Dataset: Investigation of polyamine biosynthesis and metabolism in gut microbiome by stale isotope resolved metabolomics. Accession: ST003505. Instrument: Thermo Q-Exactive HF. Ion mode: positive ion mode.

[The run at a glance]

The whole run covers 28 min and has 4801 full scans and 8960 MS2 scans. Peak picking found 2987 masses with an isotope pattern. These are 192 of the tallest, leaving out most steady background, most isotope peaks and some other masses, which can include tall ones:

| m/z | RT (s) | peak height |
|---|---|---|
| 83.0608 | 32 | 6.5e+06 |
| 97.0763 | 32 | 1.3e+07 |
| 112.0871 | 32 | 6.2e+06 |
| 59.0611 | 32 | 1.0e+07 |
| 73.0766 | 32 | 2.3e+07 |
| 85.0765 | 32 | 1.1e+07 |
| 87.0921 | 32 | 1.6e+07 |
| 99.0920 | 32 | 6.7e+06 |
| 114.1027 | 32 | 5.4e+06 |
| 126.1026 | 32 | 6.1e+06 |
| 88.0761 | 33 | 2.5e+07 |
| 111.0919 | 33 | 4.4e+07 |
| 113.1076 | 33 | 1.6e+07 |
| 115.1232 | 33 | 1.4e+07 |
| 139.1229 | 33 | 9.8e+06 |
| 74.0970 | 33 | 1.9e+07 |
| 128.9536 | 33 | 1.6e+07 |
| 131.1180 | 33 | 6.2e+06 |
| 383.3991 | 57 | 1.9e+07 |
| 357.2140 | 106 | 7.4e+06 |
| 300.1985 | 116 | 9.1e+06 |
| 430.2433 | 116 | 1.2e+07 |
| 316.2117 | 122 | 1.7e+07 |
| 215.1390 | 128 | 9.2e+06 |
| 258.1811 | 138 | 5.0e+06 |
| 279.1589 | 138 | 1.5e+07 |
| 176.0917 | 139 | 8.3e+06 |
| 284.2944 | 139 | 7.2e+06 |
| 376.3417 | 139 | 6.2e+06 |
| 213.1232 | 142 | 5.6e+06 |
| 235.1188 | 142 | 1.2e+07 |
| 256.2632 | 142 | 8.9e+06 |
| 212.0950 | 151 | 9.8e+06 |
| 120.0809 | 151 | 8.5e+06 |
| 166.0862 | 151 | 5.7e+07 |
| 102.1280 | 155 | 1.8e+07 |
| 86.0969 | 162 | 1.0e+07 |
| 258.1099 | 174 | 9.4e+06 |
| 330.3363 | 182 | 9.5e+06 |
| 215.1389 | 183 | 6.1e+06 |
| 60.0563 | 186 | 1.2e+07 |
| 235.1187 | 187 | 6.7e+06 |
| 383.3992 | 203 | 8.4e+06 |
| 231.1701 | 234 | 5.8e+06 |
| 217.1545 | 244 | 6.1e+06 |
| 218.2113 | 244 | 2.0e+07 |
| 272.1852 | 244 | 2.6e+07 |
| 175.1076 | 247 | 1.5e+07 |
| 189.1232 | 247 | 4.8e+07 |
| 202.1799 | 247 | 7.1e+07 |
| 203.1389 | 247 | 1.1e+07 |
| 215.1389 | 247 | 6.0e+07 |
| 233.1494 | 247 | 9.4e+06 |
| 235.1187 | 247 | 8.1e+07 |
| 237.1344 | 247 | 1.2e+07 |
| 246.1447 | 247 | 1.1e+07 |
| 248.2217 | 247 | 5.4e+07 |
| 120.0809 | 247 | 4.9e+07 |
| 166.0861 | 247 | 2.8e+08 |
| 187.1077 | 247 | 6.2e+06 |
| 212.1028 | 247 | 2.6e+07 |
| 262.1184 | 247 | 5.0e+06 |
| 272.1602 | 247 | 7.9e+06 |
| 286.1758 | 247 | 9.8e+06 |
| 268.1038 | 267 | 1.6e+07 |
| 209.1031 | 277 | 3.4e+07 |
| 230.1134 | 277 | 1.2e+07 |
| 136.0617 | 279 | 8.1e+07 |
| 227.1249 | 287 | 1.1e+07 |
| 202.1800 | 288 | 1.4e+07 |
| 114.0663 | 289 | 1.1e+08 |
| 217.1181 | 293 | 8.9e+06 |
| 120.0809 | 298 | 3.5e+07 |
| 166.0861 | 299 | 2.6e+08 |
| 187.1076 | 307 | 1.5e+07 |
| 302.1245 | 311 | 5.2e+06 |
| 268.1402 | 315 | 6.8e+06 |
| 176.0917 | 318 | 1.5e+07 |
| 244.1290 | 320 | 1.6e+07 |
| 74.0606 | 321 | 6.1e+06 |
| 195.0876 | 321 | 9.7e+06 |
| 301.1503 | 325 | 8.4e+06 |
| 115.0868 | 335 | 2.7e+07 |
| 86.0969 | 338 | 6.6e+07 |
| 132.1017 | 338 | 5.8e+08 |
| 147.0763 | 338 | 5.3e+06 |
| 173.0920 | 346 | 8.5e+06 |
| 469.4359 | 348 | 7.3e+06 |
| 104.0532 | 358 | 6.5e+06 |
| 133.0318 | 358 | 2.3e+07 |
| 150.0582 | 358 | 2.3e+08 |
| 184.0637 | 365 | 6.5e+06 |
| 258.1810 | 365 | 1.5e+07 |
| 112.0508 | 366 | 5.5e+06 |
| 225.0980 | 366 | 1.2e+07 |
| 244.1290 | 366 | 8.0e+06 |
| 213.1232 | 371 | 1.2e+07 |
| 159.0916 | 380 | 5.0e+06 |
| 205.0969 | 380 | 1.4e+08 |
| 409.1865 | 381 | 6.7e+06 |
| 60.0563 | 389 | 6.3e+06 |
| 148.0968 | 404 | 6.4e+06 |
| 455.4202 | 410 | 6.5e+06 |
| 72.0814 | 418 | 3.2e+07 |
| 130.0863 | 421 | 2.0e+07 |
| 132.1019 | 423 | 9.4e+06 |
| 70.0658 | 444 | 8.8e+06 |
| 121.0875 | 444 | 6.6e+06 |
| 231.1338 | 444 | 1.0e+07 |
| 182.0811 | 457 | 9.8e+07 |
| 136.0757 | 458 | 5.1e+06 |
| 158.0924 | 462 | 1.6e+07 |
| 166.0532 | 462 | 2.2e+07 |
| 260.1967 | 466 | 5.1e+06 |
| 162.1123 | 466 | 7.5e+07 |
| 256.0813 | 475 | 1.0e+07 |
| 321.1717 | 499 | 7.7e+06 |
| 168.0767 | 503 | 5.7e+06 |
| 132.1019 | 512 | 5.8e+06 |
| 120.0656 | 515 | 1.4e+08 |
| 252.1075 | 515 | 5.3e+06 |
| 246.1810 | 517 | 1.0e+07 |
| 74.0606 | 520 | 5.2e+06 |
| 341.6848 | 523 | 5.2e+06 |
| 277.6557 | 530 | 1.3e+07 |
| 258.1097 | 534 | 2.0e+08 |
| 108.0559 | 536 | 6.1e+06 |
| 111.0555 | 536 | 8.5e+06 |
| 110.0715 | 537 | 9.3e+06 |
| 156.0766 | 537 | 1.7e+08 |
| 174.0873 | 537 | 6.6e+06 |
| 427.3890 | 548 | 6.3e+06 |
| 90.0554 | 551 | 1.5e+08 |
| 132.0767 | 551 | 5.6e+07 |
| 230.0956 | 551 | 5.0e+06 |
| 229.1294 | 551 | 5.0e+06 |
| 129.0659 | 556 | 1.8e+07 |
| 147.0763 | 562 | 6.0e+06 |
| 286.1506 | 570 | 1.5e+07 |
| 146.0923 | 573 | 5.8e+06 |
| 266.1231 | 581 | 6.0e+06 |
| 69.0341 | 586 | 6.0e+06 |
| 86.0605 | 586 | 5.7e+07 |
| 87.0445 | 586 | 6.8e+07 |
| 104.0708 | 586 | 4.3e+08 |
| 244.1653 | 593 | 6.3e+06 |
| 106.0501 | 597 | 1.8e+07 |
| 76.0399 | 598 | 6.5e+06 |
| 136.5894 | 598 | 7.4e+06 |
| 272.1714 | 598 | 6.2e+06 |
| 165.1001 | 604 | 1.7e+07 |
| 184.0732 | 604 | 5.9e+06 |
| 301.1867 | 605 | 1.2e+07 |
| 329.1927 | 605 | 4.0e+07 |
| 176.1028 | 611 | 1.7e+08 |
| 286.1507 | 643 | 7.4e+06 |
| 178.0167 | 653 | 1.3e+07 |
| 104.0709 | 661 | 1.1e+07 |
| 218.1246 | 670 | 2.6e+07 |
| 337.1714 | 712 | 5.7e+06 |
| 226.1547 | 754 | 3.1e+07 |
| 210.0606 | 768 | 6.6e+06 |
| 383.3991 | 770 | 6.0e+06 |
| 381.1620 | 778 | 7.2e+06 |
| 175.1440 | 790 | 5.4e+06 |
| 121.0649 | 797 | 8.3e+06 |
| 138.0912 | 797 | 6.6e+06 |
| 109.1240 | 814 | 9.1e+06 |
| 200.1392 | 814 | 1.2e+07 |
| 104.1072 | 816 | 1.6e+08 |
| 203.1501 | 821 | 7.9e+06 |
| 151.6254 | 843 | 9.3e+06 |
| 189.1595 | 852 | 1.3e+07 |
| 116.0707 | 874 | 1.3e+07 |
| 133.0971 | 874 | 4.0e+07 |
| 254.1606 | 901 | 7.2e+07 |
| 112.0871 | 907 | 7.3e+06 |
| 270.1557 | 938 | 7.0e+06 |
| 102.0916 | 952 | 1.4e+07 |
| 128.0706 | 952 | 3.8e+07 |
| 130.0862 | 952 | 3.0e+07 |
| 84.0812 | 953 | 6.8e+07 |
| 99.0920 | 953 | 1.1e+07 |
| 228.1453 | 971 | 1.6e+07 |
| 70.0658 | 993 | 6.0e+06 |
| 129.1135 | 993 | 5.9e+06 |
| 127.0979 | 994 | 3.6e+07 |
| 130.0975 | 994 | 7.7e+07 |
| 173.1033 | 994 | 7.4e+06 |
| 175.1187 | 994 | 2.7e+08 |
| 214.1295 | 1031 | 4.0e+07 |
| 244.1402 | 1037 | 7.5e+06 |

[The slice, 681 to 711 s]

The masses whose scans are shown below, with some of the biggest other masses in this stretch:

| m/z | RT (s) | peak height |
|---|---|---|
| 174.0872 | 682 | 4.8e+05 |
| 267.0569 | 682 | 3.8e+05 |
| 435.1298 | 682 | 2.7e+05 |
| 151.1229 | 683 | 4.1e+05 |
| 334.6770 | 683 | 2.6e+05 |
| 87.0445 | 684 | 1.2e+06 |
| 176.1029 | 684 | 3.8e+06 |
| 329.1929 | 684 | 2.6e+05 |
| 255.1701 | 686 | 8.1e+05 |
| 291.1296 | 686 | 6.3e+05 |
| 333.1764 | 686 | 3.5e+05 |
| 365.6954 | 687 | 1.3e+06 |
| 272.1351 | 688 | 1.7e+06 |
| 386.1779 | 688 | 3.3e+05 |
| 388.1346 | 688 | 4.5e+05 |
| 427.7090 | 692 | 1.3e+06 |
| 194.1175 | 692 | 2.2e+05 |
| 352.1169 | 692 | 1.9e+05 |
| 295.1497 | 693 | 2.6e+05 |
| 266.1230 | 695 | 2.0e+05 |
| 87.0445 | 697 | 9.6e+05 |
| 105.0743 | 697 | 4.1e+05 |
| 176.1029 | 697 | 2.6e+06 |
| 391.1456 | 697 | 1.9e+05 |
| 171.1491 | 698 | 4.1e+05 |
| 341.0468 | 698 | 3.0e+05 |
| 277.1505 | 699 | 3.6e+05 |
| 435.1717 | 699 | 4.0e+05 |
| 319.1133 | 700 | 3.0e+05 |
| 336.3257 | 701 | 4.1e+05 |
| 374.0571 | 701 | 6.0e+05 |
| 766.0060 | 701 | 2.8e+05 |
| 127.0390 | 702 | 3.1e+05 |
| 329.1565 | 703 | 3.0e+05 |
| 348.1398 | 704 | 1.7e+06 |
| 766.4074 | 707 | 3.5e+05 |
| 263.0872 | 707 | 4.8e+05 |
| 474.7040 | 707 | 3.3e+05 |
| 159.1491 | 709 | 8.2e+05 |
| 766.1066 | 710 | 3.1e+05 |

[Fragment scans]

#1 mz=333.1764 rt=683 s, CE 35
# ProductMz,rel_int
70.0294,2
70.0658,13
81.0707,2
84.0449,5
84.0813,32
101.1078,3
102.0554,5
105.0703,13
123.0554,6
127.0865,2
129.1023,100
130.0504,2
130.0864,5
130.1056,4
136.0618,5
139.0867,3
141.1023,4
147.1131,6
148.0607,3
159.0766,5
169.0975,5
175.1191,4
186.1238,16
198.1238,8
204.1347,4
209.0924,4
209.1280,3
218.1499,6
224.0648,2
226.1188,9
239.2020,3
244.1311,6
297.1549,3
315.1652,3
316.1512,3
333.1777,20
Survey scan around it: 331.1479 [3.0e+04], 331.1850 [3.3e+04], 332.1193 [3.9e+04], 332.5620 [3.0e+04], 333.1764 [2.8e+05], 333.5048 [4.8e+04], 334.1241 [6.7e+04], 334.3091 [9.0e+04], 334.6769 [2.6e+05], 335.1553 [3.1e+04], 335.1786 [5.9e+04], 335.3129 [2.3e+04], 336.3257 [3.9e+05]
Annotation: Ion C13H25N4O6+, likely [M+H]+ of C13H24N4O6; structure open. Estimated probability 0.99.
Peak assignments:
- 333.1777 = precursor
- 226.1188 = C10H16N3O3+
- 218.1499 = C9H20N3O3+
- 198.1238 = C9H16N3O2+
- 186.1238 = C8H16N3O2+
- 175.1191 = C6H15N4O2+
- 169.0975 = C8H13N2O2+
- 159.0766 = C6H11N2O3+
- 147.1131 = C6H15N2O2+
- 141.1023 = C7H13N2O+
- 130.0864 = C6H12NO2+
- 129.1023 = C6H13N2O+
- 123.0554 = C6H7N2O+
- 105.0703 = C8H9+
- 102.0554 = C4H8NO2+
- 84.0813 = C5H10N+
- 84.0449 = C4H6NO+
- 70.0658 = C4H8N+

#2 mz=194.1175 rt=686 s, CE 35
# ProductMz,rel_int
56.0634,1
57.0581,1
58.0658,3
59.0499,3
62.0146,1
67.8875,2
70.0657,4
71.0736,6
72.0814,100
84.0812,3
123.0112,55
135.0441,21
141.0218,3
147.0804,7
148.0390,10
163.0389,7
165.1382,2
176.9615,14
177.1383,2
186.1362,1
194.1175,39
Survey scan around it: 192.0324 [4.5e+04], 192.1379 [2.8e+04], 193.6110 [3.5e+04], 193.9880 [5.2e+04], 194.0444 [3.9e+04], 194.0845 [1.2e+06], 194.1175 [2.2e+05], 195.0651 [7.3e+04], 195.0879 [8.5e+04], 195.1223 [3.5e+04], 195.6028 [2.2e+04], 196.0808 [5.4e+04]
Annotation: The ion is C11H16NO2+. Estimated probability 1.00.
Peak assignments:
- 194.1175 = precursor
- 147.0804 = C10H11O+ (loss of CH5NO)
- 135.0441 = C8H7O2+ (loss of C3H9N)
- 72.0814 = C4H10N+
- 70.0657 = C4H8N+

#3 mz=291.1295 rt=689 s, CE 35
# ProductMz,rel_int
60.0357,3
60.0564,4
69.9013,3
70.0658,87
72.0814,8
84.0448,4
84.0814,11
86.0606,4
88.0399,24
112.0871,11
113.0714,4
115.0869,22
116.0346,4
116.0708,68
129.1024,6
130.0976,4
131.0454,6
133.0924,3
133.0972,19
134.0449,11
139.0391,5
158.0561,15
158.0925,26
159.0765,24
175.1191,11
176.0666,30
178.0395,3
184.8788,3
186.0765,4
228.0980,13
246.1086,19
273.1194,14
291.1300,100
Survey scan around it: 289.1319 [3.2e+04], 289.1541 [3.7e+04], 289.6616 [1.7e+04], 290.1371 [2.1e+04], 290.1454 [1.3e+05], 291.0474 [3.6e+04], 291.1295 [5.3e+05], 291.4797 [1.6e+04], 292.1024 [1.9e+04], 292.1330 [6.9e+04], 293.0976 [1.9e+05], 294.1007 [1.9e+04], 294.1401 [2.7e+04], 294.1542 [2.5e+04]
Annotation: Best structure, with high confidence: Argininosuccinic acid, N=C(NCCCC(N)C(=O)O)NC(CC(=O)O)C(=O)O (C10H18N4O6, [M+H]+). Estimated probability 0.98. Likely class: Carboxylic acids and derivatives.
Ranked candidates for C10H18N4O6 [M+H]+:
- 0.98 Argininosuccinic acid, N=C(NCCCC(N)C(=O)O)NC(CC(=O)O)C(=O)O
- 0.02 other
Peak assignments:
- 291.1300 = precursor
- 273.1194 = C10H17N4O5+ (loss of H2O)
- 246.1086 = C9H16N3O5+ (loss of CH3NO)
- 228.0980 = C9H14N3O4+ (loss of CH5NO2)
- 186.0765 = C8H12NO4+
- 176.0666 = C5H10N3O4+ (*NC(=N)NC(CC(=O)O)C(=O)O)
- 175.1191 = C6H15N4O2+ (*NC(=N)NCCCC(N)C(=O)O)
- 159.0765 = C6H11N2O3+
- 158.0925 = C6H12N3O2+ (*C(=N)NCCCC(N)C(=O)O)
- 158.0561 = C5H8N3O3+
- 139.0391 = C7H7O3+
- 134.0449 = C4H8NO4+ (*NC(CC(=O)O)C(=O)O)
- 133.0972 = C5H13N2O2+ (*NCCCC(N)C(=O)O)
- 131.0454 = C4H7N2O3+
- 130.0976 = C5H12N3O+
- 129.1024 = C6H13N2O+
- 116.0708 = C5H10NO2+ (*CCCC(N)C(=O)O)
- 116.0346 = C4H6NO3+
- 115.0869 = C5H11N2O+
- 113.0714 = C5H9N2O+
- 112.0871 = C5H10N3+
- 88.0399 = C3H6NO2+
- 86.0606 = C4H8NO+
- 84.0814 = C5H10N+
- 84.0448 = C4H6NO+
- 72.0814 = C4H10N+
- 70.0658 = C4H8N+

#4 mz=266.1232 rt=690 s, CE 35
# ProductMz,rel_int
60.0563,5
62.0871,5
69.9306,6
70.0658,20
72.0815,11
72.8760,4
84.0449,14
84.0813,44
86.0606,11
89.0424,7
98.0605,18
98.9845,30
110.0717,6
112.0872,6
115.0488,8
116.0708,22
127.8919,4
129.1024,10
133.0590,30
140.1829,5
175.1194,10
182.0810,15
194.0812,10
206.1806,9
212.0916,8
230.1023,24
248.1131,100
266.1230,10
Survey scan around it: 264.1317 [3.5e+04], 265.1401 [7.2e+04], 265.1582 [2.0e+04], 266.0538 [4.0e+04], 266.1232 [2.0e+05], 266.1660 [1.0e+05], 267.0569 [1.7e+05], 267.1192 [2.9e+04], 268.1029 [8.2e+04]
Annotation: Ion C10H20NO7+, likely [M+H]+ of C10H19NO7; structure open. Estimated probability 0.97.
Ranked candidates for C10H19NO7 [M+H]+:
- 0.14 1-[(3-carboxypropyl)amino]-1-deoxy-fructofuranose, O=C(O)CCCNCC1(O)OC(CO)C(O)C1O
- 0.06 O=CC(NCCCC(=O)O)C(O)C(O)C(O)CO (in silico)
- 0.06 O=C(O)CCCNCC(=O)C(O)C(O)C(O)CO
- 0.74 other
Peak assignments:
- 266.1230 = precursor
- 248.1131 = C10H18NO6+ (loss of H2O)
- 230.1023 = C10H16NO5+ (loss of 2 H2O)
- 212.0916 = C10H14NO4+ (loss of 3 H2O)
- 194.0812 = C10H12NO3+
- 182.0810 = C9H12NO3+
- 116.0708 = C5H10NO2+
- 98.0605 = C5H8NO+
- 86.0606 = C4H8NO+
- 84.0813 = C5H10N+
- 84.0449 = C4H6NO+
- 72.0815 = C4H10N+
- 70.0658 = C4H8N+

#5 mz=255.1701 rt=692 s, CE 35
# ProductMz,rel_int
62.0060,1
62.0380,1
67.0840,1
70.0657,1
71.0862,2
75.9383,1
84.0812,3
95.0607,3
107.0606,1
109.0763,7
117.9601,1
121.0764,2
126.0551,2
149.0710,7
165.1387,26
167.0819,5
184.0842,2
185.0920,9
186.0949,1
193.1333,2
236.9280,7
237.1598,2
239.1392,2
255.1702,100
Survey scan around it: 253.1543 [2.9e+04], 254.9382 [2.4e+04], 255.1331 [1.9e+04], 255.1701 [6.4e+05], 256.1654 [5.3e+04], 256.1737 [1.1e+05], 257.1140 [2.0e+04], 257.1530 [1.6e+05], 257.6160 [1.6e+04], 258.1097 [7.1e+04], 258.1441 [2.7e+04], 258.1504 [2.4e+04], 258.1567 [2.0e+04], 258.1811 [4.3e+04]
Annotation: Tentative composition C13H23N2O3+. Estimated probability 0.78.
Peak assignments:
- 255.1702 = precursor
- 239.1392 = C12H19N2O3+ (loss of CH4)
- 237.1598 = C13H21N2O2+ (loss of H2O)
- 193.1333 = C11H17N2O+ (loss of C2H6O2)
- 185.0920 = C8H13N2O3+ (loss of C5H10)
- 167.0819 = C8H11N2O2+ (loss of C5H12O)
- 165.1387 = C10H17N2+ (loss of C3H6O3)
- 126.0551 = C6H8NO2+
- 121.0764 = C7H9N2+
- 109.0763 = C6H9N2+
- 107.0606 = C6H7N2+
- 95.0607 = C5H7N2+
- 84.0812 = C5H10N+
- 71.0862 = C5H11+

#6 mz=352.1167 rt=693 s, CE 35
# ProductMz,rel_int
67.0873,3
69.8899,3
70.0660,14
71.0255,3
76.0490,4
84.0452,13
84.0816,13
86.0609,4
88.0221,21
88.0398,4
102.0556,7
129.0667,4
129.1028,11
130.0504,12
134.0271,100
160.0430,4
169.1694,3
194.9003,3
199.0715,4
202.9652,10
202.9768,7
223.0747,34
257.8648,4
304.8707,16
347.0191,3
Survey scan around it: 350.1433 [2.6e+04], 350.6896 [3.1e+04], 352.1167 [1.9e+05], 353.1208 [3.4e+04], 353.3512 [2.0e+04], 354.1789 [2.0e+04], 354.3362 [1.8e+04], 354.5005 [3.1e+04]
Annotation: Ion C12H22N3O7S+, likely [M+H]+ of C12H21N3O7S; structure open. Estimated probability 0.94. Likely class: Carboxylic acids and derivatives.
Ranked candidates for C12H21N3O7S [M+H]+:
- 0.14 NC(CCC(=O)NC(CCSCC(N)C(=O)O)C(=O)O)C(=O)O (in silico)
- 0.05 NC(CCSCC(NC(=O)CCC(N)C(=O)O)C(=O)O)C(=O)O (in silico)
- 0.81 other
Peak assignments:
- 223.0747 = C7H15N2O4S+
- 160.0430 = C6H10NO2S+
- 134.0271 = C4H8NO2S+
- 130.0504 = C5H8NO3+
- 129.1028 = C6H13N2O+
- 129.0667 = C5H9N2O2+
- 102.0556 = C4H8NO2+
- 88.0221 = C3H6NS+
- 84.0816 = C5H10N+
- 84.0452 = C4H6NO+
- 70.0660 = C4H8N+

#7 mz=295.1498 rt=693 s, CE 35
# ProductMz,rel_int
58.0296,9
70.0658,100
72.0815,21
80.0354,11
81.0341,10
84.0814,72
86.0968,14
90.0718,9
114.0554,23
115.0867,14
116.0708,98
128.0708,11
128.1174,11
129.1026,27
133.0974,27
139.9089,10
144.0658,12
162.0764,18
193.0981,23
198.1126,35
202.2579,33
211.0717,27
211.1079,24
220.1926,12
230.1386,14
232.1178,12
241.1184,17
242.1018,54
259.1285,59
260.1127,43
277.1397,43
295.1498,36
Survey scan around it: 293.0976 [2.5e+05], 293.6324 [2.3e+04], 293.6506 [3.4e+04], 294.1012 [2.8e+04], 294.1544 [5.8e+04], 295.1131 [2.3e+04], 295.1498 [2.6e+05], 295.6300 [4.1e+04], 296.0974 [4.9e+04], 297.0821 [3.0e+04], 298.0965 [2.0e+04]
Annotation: Ion C11H23N2O7+, likely [M+H]+ of C11H22N2O7; structure open. Estimated probability 0.97. Likely class: Carboxylic acids and derivatives.
Ranked candidates for C11H22N2O7 [M+H]+:
- 0.12 NCCCC(NCC(=O)C(O)C(O)C(O)CO)C(=O)O
- 0.08 NC(CCCNCC(=O)C(O)C(O)C(O)CO)C(=O)O (in silico)
- 0.80 other
Peak assignments:
- 295.1498 = precursor
- 277.1397 = C11H21N2O6+ (loss of H2O)
- 260.1127 = C11H18NO6+ (loss of H2O + NH3)
- 259.1285 = C11H19N2O5+ (loss of 2 H2O)
- 241.1184 = C11H17N2O4+ (loss of 3 H2O)
- 232.1178 = C10H18NO5+ (loss of CH5NO2)
- 211.1079 = C10H15N2O3+
- 211.0717 = C9H11N2O4+
- 198.1126 = C10H16NO3+
- 193.0981 = C10H13N2O2+
- 162.0764 = C6H12NO4+
- 144.0658 = C6H10NO3+
- 133.0974 = C5H13N2O2+
- 129.1026 = C6H13N2O+
- 128.0708 = C6H10NO2+
- 116.0708 = C5H10NO2+
- 115.0867 = C5H11N2O+
- 114.0554 = C5H8NO2+
- 86.0968 = C5H12N+
- 84.0814 = C5H10N+
- 81.0341 = C5H5O+
- 80.0354 = CH6NO3+
- 72.0815 = C4H10N+
- 70.0658 = C4H8N+
- 58.0296 = C2H4NO+

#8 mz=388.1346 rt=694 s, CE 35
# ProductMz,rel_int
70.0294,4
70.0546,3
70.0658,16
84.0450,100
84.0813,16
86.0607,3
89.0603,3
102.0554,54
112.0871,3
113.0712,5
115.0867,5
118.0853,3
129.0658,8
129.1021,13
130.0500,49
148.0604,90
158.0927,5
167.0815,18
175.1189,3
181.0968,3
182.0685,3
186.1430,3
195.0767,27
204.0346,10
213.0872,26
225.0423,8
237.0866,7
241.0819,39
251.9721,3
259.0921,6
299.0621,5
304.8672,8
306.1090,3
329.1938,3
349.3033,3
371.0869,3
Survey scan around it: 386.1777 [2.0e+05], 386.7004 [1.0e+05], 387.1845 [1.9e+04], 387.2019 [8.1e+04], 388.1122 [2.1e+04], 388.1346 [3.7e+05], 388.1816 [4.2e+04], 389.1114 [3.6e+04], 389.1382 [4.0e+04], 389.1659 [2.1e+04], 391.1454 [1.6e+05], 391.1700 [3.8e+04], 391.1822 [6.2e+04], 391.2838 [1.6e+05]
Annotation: Ion C15H22N3O9+, likely [M+H]+ of C15H21N3O9; structure open. Estimated probability 0.91.
Ranked candidates:
- 0.15 O=C(O)CCC(NC(=O)C(CCC(=O)O)NC(=O)C1CCC(=O)N1)C(=O)O as [M+H]+ (in silico)
- 0.11 H-Glu-Glu-Glu-OH, NC(CCC(=O)O)C(=O)NC(CCC(=O)O)C(=O)NC(CCC(=O)O)C(=O)O as [M+H-H2O]+
- 0.74 other
Peak assignments:
- 259.0921 = C10H15N2O6+
- 241.0819 = C10H13N2O5+
- 237.0866 = C11H13N2O4+
- 213.0872 = C9H13N2O4+
- 204.0346 = C3H10NO9+
- 195.0767 = C9H11N2O3+
- 167.0815 = C8H11N2O2+
- 158.0927 = C6H12N3O2+
- 148.0604 = C5H10NO4+
- 130.0500 = C5H8NO3+
- 129.1021 = C6H13N2O+
- 129.0658 = C5H9N2O2+
- 115.0867 = C5H11N2O+
- 113.0712 = C5H9N2O+
- 102.0554 = C4H8NO2+
- 84.0813 = C5H10N+
- 84.0450 = C4H6NO+
- 70.0658 = C4H8N+

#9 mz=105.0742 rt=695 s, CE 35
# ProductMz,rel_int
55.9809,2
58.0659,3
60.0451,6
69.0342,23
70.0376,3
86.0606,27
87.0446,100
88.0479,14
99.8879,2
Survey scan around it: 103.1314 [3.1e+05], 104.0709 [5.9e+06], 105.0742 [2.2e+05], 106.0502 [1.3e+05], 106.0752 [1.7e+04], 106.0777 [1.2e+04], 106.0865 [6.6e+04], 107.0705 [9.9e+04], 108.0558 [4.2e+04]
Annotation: [M+H]+ of C4H9NO2; best candidate, uncertain: gamma-Aminobutyric acid, NCCCC(=O)O. What was isolated is the M+1 isotope of that ion. Estimated probability 0.62.

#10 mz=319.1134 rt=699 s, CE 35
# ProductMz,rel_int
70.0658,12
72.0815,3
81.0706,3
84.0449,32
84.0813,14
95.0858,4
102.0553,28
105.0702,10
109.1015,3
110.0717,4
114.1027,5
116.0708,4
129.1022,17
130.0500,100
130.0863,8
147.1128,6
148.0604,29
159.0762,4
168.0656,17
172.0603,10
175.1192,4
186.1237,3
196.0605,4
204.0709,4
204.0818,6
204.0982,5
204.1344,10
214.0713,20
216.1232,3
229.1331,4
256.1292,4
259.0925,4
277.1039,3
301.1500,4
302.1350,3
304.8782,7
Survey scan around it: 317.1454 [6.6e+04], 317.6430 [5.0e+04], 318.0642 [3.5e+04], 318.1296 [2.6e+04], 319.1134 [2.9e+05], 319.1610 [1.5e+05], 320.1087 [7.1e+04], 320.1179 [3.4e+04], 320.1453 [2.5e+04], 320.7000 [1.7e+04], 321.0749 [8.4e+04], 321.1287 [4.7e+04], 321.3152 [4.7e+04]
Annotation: Ion C12H19N2O8+, likely [M+H]+ of C12H18N2O8; structure open. Estimated probability 0.99. Likely class: Carboxylic acids and derivatives.
Peak assignments:
- 214.0713 = C9H12NO5+
- 196.0605 = C9H10NO4+
- 172.0603 = C7H10NO4+
- 168.0656 = C8H10NO3+
- 148.0604 = C5H10NO4+
- 147.1128 = C6H15N2O2+
- 130.0863 = C6H12NO2+
- 130.0500 = C5H8NO3+
- 129.1022 = C6H13N2O+
- 116.0708 = C5H10NO2+
- 105.0702 = C8H9+
- 102.0553 = C4H8NO2+
- 84.0813 = C5H10N+
- 84.0449 = C4H6NO+
- 70.0658 = C4H8N+

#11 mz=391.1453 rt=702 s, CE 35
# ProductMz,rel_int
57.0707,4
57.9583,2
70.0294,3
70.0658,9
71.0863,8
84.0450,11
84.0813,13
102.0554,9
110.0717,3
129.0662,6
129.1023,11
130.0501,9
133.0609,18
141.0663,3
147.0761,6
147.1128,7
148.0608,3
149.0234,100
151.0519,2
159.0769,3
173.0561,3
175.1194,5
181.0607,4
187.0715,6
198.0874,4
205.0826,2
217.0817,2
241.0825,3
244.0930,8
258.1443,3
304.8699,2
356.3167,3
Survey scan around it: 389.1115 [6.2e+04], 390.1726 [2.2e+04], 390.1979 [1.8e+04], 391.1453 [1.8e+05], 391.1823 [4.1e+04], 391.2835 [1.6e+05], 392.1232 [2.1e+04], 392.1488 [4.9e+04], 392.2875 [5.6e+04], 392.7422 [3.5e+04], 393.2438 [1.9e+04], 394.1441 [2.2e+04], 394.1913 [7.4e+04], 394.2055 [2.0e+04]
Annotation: Candidate ion formulas, none certain: C14H23N4O9+ 0.61. Top candidate: [M+H]+ of C14H22N4O9. If C14H23N4O9+: assigned product ions: 244.0930 C9H14N3O5+, 187.0715 C7H11N2O4+, 175.1194 C6H15N4O2+, 149.0234 C8H5O3+, 147.1128 C6H15N2O2+, 147.0761 C5H11N2O3+, 133.0609 C4H9N2O3+, 130.0501 C5H8NO3+, 129.1023 C6H13N2O+, 129.0662 C5H9N2O2+, 102.0554 C4H8NO2+, 84.0813 C5H10N+, 84.0450 C4H6NO+, 71.0863 C5H11+, 70.0658 C4H8N+. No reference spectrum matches. The spectrum may be mixed.

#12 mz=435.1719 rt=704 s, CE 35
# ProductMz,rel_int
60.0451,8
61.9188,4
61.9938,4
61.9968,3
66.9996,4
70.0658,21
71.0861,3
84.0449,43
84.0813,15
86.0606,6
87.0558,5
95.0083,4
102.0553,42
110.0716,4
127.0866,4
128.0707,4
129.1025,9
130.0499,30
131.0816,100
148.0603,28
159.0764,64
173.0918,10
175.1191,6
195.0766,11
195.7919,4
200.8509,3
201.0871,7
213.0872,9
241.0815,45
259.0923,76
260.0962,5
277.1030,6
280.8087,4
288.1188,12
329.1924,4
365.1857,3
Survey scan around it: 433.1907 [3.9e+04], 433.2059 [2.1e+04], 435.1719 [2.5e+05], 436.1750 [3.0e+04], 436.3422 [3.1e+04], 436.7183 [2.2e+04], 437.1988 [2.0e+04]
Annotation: Ion C16H27N4O10+, likely [M+H]+ of C16H26N4O10; structure open. Estimated probability 0.98. Likely class: Polypeptides.
Ranked candidates for C16H26N4O10 [M+H]+:
- 0.13 CC(NC(=O)C(N)CO)C(=O)NC(CCC(=O)O)C(=O)NC(CCC(=O)O)C(=O)O (in silico)
- 0.87 other
Peak assignments:
- 288.1188 = C11H18N3O6+
- 277.1030 = C10H17N2O7+
- 259.0923 = C10H15N2O6+
- 241.0815 = C10H13N2O5+
- 213.0872 = C9H13N2O4+
- 201.0871 = C8H13N2O4+
- 195.0766 = C9H11N2O3+
- 175.1191 = C6H15N4O2+
- 173.0918 = C7H13N2O3+
- 159.0764 = C6H11N2O3+
- 148.0603 = C5H10NO4+
- 131.0816 = C5H11N2O2+
- 130.0499 = C5H8NO3+
- 129.1025 = C6H13N2O+
- 128.0707 = C6H10NO2+
- 110.0716 = C5H8N3+
- 102.0553 = C4H8NO2+
- 87.0558 = C3H7N2O+
- 86.0606 = C4H8NO+
- 84.0813 = C5H10N+
- 84.0449 = C4H6NO+
- 70.0658 = C4H8N+
- 60.0451 = C2H6NO+

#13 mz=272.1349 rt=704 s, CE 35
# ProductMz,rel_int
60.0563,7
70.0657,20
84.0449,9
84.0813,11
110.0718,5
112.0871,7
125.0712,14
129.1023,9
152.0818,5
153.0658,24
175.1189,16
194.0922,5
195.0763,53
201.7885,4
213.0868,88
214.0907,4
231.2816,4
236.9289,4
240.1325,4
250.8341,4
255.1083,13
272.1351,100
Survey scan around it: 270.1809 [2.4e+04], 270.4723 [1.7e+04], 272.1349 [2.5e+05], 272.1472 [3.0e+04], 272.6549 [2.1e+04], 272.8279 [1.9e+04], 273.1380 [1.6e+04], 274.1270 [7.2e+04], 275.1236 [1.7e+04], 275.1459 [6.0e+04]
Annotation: Ion C10H18N5O4+, likely [M+H]+ of C10H17N5O4; structure open. Estimated probability 0.85. Likely class: Carboxylic acids and derivatives.
Ranked candidates for C10H17N5O4 [M+H]+:
- 0.30 cyclo(L-arginyl-aspartyl), N=C(N)NCCCC1NC(=O)C(CC(=O)O)NC1=O
- 0.70 other
Peak assignments:
- 272.1351 = precursor
- 213.0868 = C9H13N2O4+ (loss of CH5N3)
- 195.0763 = C9H11N2O3+ (loss of CH7N3O)
- 194.0922 = C9H12N3O2+ (loss of CH6N2O2)
- 175.1189 = C6H15N4O2+ (loss of C4H3NO2)
- 153.0658 = C7H9N2O2+
- 152.0818 = C7H10N3O+
- 129.1023 = C6H13N2O+
- 125.0712 = C6H9N2O+
- 112.0871 = C5H10N3+
- 110.0718 = C5H8N3+
- 84.0813 = C5H10N+
- 84.0449 = C4H6NO+
- 70.0657 = C4H8N+

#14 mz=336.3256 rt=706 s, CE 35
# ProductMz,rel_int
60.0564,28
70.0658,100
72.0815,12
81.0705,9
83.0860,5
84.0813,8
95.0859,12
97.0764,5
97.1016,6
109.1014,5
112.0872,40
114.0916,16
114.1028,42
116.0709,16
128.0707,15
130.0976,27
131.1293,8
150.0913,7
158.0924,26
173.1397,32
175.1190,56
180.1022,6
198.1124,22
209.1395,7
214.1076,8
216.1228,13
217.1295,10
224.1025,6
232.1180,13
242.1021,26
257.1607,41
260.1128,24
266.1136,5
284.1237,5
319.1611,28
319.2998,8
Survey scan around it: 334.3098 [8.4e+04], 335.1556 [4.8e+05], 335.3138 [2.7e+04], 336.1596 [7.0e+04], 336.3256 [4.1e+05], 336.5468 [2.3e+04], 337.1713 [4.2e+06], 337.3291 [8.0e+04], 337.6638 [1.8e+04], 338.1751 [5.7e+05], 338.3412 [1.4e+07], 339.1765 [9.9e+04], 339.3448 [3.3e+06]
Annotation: The ion is C22H42NO+. This scan alone may not settle the call. Much of the strong signal is not assigned to this ion.

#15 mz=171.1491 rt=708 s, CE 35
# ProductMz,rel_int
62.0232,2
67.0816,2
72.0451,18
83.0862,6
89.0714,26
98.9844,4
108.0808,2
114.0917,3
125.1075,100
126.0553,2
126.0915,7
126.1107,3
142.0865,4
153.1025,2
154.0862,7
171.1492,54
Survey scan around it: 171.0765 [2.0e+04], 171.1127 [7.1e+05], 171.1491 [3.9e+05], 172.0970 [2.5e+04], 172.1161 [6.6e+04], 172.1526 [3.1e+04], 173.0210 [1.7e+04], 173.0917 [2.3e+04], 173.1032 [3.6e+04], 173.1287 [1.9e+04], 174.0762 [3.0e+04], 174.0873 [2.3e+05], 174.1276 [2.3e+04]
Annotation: Ion C9H19N2O+, likely [M+H]+ of C9H18N2O; structure open. Estimated probability 0.80. The spectrum may be mixed.
Peak assignments:
- 171.1492 = precursor
- 126.0915 = C7H12NO+ (loss of C2H7N)
- 125.1075 = C7H13N2+ (loss of C2H6O)
- 89.0714 = C3H9N2O+ (loss of C6H10)
- 83.0862 = C6H11+ (loss of C3H8N2O)
- 72.0451 = C3H6NO+ (loss of C6H13N)

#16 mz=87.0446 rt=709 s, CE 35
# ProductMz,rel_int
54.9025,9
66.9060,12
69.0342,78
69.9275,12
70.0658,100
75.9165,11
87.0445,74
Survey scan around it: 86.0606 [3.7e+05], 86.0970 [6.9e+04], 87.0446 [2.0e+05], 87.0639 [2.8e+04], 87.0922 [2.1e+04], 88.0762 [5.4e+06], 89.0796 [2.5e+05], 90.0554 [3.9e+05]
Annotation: Mass differences fit H2O to 69.0342. Formula: undetermined. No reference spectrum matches.

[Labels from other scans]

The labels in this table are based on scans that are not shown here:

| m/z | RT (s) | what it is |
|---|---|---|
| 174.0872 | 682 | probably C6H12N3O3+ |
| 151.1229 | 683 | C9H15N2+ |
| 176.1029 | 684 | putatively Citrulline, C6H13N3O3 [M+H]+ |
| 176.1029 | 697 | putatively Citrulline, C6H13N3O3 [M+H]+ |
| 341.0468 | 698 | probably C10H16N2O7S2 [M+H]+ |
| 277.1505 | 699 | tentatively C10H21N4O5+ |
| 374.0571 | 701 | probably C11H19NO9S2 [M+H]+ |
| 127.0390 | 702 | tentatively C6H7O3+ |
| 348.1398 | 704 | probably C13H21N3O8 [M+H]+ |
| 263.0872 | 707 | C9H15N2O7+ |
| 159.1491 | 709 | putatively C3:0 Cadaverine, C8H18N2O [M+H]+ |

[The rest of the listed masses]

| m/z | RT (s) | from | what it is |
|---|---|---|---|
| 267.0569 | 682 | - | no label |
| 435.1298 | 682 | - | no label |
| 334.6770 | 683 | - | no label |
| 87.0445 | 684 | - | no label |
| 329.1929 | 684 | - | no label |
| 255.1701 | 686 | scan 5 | tentatively C13H23N2O3+ |
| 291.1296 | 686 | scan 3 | Argininosuccinic acid, C10H18N4O6 [M+H]+ |
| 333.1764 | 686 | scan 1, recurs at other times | probably C13H24N4O6 [M+H]+ (perhaps background, or a peak's tail) |
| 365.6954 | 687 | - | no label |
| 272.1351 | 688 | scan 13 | probably C10H17N5O4 [M+H]+ |
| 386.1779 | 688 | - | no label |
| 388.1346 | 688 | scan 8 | probably C15H21N3O9 [M+H]+ |
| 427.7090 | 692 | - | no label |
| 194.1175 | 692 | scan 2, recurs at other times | C11H16NO2+ (perhaps background, or a peak's tail) |
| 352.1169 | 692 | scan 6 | probably C12H21N3O7S [M+H]+ |
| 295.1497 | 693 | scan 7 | probably C11H22N2O7 [M+H]+ |
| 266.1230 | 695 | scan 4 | probably C10H19NO7 [M+H]+ |
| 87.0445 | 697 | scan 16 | no label |
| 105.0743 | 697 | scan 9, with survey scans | probably an isotope peak of 104.0709 |
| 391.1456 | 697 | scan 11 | no label |
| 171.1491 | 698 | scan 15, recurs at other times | probably C9H18N2O [M+H]+ (the spectrum may be mixed) (perhaps background, or a peak's tail) |
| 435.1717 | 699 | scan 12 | probably C16H26N4O10 [M+H]+ |
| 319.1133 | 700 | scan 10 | probably C12H18N2O8 [M+H]+ |
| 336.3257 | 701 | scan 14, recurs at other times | probably C22H42NO+ (the spectrum may be mixed) (perhaps background, or a peak's tail) |
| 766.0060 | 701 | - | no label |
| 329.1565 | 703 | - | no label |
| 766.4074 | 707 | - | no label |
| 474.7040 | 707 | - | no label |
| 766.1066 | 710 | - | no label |